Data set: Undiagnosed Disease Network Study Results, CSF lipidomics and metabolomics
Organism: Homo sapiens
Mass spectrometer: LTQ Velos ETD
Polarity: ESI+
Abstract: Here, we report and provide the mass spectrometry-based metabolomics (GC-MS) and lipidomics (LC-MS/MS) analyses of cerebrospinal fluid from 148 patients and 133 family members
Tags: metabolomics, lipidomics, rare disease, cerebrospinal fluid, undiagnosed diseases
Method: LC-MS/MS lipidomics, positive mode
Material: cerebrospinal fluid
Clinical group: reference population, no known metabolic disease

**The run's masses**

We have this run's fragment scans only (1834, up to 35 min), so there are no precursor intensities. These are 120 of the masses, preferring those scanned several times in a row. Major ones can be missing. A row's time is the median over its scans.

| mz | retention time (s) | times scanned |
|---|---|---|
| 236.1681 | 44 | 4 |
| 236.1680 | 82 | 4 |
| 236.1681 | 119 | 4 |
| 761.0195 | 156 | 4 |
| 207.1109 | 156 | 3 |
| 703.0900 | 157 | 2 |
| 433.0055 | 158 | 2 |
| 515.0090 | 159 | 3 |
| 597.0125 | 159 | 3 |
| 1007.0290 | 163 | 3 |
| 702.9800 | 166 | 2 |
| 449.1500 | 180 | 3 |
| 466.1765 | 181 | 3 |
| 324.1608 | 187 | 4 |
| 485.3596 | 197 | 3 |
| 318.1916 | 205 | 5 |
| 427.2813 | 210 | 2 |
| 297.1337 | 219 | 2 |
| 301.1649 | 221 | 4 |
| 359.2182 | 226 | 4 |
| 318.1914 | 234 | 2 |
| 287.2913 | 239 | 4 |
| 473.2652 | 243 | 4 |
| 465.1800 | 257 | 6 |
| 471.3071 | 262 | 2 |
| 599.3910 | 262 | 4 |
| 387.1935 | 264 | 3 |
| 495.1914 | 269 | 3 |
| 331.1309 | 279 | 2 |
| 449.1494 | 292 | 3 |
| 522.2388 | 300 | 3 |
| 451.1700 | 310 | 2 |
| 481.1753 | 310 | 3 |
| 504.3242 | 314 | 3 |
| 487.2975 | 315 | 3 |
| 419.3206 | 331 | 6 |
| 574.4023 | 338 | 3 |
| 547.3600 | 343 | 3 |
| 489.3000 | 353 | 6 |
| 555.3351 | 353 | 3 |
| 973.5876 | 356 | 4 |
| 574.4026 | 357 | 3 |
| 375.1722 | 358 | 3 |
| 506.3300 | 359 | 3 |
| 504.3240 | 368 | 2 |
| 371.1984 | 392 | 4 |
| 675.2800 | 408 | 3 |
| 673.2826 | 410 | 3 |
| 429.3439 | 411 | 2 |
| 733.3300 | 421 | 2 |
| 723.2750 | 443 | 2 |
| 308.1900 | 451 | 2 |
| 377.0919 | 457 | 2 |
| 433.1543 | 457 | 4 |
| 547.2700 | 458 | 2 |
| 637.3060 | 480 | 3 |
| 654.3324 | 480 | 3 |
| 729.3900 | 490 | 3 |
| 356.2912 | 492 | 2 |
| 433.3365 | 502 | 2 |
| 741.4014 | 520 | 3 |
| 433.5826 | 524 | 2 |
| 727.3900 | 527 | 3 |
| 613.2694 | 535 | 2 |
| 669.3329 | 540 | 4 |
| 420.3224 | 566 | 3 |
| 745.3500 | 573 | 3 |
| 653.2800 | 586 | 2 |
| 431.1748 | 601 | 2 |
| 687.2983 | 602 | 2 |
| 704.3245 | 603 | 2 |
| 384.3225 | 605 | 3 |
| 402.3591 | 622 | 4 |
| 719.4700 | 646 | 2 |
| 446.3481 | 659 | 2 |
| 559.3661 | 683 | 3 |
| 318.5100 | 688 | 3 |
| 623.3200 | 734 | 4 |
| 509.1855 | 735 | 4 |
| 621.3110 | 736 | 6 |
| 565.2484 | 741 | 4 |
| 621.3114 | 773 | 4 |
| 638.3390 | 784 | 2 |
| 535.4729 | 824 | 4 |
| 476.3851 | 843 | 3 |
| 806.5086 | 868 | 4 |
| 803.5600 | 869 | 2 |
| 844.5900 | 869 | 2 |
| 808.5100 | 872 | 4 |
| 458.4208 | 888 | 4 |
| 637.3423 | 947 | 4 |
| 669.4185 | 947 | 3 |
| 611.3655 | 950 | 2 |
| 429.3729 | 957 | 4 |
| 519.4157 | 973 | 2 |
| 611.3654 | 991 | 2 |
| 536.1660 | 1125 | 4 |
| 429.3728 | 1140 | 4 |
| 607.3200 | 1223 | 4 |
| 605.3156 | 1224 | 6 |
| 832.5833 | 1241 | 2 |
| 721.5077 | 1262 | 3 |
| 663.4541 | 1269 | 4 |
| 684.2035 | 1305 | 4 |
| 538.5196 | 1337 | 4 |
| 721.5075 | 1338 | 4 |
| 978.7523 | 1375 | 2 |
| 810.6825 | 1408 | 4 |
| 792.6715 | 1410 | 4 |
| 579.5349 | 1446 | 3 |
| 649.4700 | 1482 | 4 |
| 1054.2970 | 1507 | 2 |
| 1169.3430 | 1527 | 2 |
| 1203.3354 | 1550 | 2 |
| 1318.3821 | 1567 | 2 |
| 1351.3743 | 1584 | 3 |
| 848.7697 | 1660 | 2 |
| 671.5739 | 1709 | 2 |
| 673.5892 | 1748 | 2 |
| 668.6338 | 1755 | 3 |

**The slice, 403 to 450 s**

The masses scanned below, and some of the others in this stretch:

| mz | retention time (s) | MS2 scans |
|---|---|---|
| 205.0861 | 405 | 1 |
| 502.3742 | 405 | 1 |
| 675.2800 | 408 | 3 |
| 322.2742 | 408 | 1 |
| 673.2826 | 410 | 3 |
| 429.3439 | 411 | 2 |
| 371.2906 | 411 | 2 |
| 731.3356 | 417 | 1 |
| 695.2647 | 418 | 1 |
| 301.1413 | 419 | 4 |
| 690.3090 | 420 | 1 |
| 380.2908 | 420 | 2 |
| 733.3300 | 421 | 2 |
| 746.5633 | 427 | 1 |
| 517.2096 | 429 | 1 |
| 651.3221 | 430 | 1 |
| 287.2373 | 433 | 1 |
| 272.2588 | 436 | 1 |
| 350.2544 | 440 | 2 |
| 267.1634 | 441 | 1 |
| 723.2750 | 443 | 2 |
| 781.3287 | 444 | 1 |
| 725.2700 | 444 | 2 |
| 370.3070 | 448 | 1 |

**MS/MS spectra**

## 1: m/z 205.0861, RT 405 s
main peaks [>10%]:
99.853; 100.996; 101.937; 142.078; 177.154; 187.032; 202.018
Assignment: Ion formula probably C12H13O3+. A better scan would help confirm this.

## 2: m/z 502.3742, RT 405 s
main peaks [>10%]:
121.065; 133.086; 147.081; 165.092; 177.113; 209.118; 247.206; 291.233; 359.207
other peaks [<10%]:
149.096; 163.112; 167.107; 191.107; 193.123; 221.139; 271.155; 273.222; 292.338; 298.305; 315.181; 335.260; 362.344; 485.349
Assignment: Tentatively CCCCCCCCCc1ccc(OCCOCCOCCOCCOCCOCCO)cc1 or a related isomer (C27H48O7, [M+NH4]+). Class: Benzene and substituted derivatives.
Possible structures for C27H48O7 [M+NH4]+ (probability): 37% CCCCCCCCCc1ccc(OCCOCCOCCOCCOCCOCCO)cc1; 29% CCCCCCC(C)(C)c1ccc(OCCOCCOCCOCCOCCOCCO)cc1; 4% CCC(C)CCC(CC)c1ccc(OCCOCCOCCOCCOCCOCCO)cc1; 30% something else
Peak formulas, by exact mass: 485.349: C27H49O7+ (NH3 lost); 359.207: C18H31O7+; 315.181: C16H27O6+; 271.155: C14H23O5+; 247.206: C17H27O+; 209.118: C12H17O3+; 165.092: C10H13O2+; 149.096: C10H13O+; 147.081: C10H11O+; 121.065: C8H9O+

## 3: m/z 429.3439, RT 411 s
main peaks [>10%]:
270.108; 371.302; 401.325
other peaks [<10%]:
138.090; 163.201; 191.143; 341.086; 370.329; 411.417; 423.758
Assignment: Candidate ion formulas, none certain: C22H45N4O4+, score 0.11.

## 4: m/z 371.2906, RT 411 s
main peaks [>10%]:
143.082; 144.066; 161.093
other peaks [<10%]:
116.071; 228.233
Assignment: Ion C20H39N2O4+, likely [M+H]+ of C20H38N2O4; structure open.
Possible structures for C20H38N2O4 [M+H]+ (probability): 23% CCCCCCCCCCCCCC(=O)NC(CCC(N)=O)C(=O)OC (in silico); 77% something else
Peak formulas, by exact mass: 228.233: C14H30NO+; 161.093: C6H13N2O3+; 144.066: C6H10NO3+; 143.082: C6H11N2O2+

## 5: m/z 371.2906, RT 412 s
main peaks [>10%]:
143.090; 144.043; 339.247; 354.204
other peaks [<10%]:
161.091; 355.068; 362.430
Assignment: The ion is C20H39N2O4+. A better scan would help confirm this. Some main peaks are unassigned, so the spectrum may be mixed.

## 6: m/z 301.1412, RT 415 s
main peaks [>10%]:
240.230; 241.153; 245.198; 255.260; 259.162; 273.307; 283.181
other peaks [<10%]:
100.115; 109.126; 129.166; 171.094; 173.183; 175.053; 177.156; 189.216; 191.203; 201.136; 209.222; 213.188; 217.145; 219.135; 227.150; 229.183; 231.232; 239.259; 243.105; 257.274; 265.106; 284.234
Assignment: The ion is C16H22NaO4+. This ion alone may not settle the call.

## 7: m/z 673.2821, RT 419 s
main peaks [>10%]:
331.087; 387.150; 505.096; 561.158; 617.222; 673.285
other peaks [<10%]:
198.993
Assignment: Neutral losses: C4H8 to 617.222. Candidate ion formulas, none certain: C33H46NaO13+, score 0.23; C26H51NaO16P+, score 0.09.

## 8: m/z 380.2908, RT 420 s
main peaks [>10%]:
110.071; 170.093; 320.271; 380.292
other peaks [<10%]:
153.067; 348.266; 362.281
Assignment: Ion C21H38N3O3+, likely [M+H]+ of C21H37N3O3; structure open. Class: Carboxylic acids and derivatives.
Possible structures for C21H37N3O3 [M+H]+ (probability): 46% CCCCCCCCCCCCCC(=O)NC(Cc1cnc[nH]1)C(=O)OC; 4% CCCCCCCCCCC(=O)NC(Cc1cnc[nH]1)C(=O)OCCCC; 50% something else
Peak formulas, by exact mass: 380.292: C21H38N3O3+ precursor; 362.281: C21H36N3O2+ (H2O lost); 320.271: C19H34N3O+ (C2H4O2 lost); 170.093: C7H12N3O2+; 153.067: C7H9N2O2+; 110.071: C5H8N3+

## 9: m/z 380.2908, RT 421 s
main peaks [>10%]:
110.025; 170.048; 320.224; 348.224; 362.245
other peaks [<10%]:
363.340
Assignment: The ion is C21H38N3O3+. A better scan would help confirm this.

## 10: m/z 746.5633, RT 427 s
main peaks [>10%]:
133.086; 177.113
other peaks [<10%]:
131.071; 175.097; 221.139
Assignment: Tentatively CCCCCCCCCCCCCOCCOCCOCCOCCOCCOCCOCCOCCOCCOCCOCCOCCO or a related isomer (C37H76O13, [M+NH4]+). Class: Organooxygen compounds.
Possible structures for C37H76O13 [M+NH4]+ (probability): 35% CCCCCCCCCCCCCOCCOCCOCCOCCOCCOCCOCCOCCOCCOCCOCCOCCO; 6% CC(C)CCCCCCCCCCOCCOCCOCCOCCOCCOCCOCCOCCOCCOCCOCCOCCO; 59% something else
Peak formulas, by exact mass: 177.113: C8H17O4+; 133.086: C6H13O3+; 131.071: C6H11O3+

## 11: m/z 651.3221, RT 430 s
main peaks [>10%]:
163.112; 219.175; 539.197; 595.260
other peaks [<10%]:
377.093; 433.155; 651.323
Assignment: Neutral losses: C4H8 to 595.260. Candidate ion formulas, none certain: C30H51O15+, score 0.85. If right, neutral C30H50O15, [M+H]+. If C30H51O15+: peaks explained: 595.260 C26H43O15+, 539.197 C22H35O15+, 377.093 C11H21O14+, 219.175 C15H23O+, 163.112 C11H15O+.

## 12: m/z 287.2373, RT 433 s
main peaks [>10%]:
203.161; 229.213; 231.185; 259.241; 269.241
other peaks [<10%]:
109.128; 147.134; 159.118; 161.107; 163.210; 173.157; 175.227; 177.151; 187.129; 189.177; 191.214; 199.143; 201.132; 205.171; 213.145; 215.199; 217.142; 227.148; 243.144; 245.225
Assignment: Ion formula probably C20H31O+. A better scan would help confirm this. Some main peaks are unassigned, so the spectrum may be mixed.

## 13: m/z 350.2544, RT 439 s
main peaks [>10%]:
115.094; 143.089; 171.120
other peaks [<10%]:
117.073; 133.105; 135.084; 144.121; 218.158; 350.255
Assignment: Candidate ion formulas, none certain: C18H40NOS2+, score 0.15.

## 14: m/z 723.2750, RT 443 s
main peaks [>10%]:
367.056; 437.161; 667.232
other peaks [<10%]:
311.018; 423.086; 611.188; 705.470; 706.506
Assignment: Candidate ion formulas, none certain: C40H44NaO11+, score 0.15.

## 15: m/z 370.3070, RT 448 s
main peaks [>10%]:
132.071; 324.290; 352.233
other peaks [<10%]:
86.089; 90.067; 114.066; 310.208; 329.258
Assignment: The ion is C20H40N3O3+. A better scan would help confirm this. Some main peaks are unassigned, so the spectrum may be mixed.

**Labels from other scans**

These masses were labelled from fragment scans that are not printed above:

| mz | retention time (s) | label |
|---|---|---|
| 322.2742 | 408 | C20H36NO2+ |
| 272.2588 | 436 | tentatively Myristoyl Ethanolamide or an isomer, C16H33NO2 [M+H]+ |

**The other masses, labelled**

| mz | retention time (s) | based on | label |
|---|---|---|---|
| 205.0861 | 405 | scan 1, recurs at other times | tentatively C12H13O3+ (perhaps background, or a peak's tail) |
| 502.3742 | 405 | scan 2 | tentatively CCCCCCCCCc1ccc(OCCOCCOCCOCCOCCOCCO)cc1 or an isomer, C27H48O7 [M+NH4]+, usually a lab contaminant |
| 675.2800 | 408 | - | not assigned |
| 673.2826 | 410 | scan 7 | not assigned |
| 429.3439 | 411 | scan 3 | not assigned |
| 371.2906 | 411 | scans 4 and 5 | probably C20H38N2O4 [M+H]+ |
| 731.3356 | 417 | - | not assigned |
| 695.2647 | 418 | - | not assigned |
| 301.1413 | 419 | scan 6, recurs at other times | probably C16H22NaO4+ (perhaps background, or a peak's tail) |
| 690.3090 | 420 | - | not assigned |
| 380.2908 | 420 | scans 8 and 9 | probably C21H37N3O3 [M+H]+ |
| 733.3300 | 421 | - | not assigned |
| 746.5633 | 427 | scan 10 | tentatively CCCCCCCCCCCCCOCCOCCOCCOCCOCCOCCOCCOCCOCCOCCOCCOCCO or an isomer, C37H76O13 [M+NH4]+, usually a lab contaminant |
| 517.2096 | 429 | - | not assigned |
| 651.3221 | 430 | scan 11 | not assigned |
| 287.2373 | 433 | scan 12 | tentatively C20H31O+ (the spectrum may be mixed) |
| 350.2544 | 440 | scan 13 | not assigned |
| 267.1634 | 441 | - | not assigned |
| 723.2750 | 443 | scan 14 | not assigned |
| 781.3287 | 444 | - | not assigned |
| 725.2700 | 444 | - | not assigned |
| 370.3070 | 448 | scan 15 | probably C20H40N3O3+ (the spectrum may be mixed) |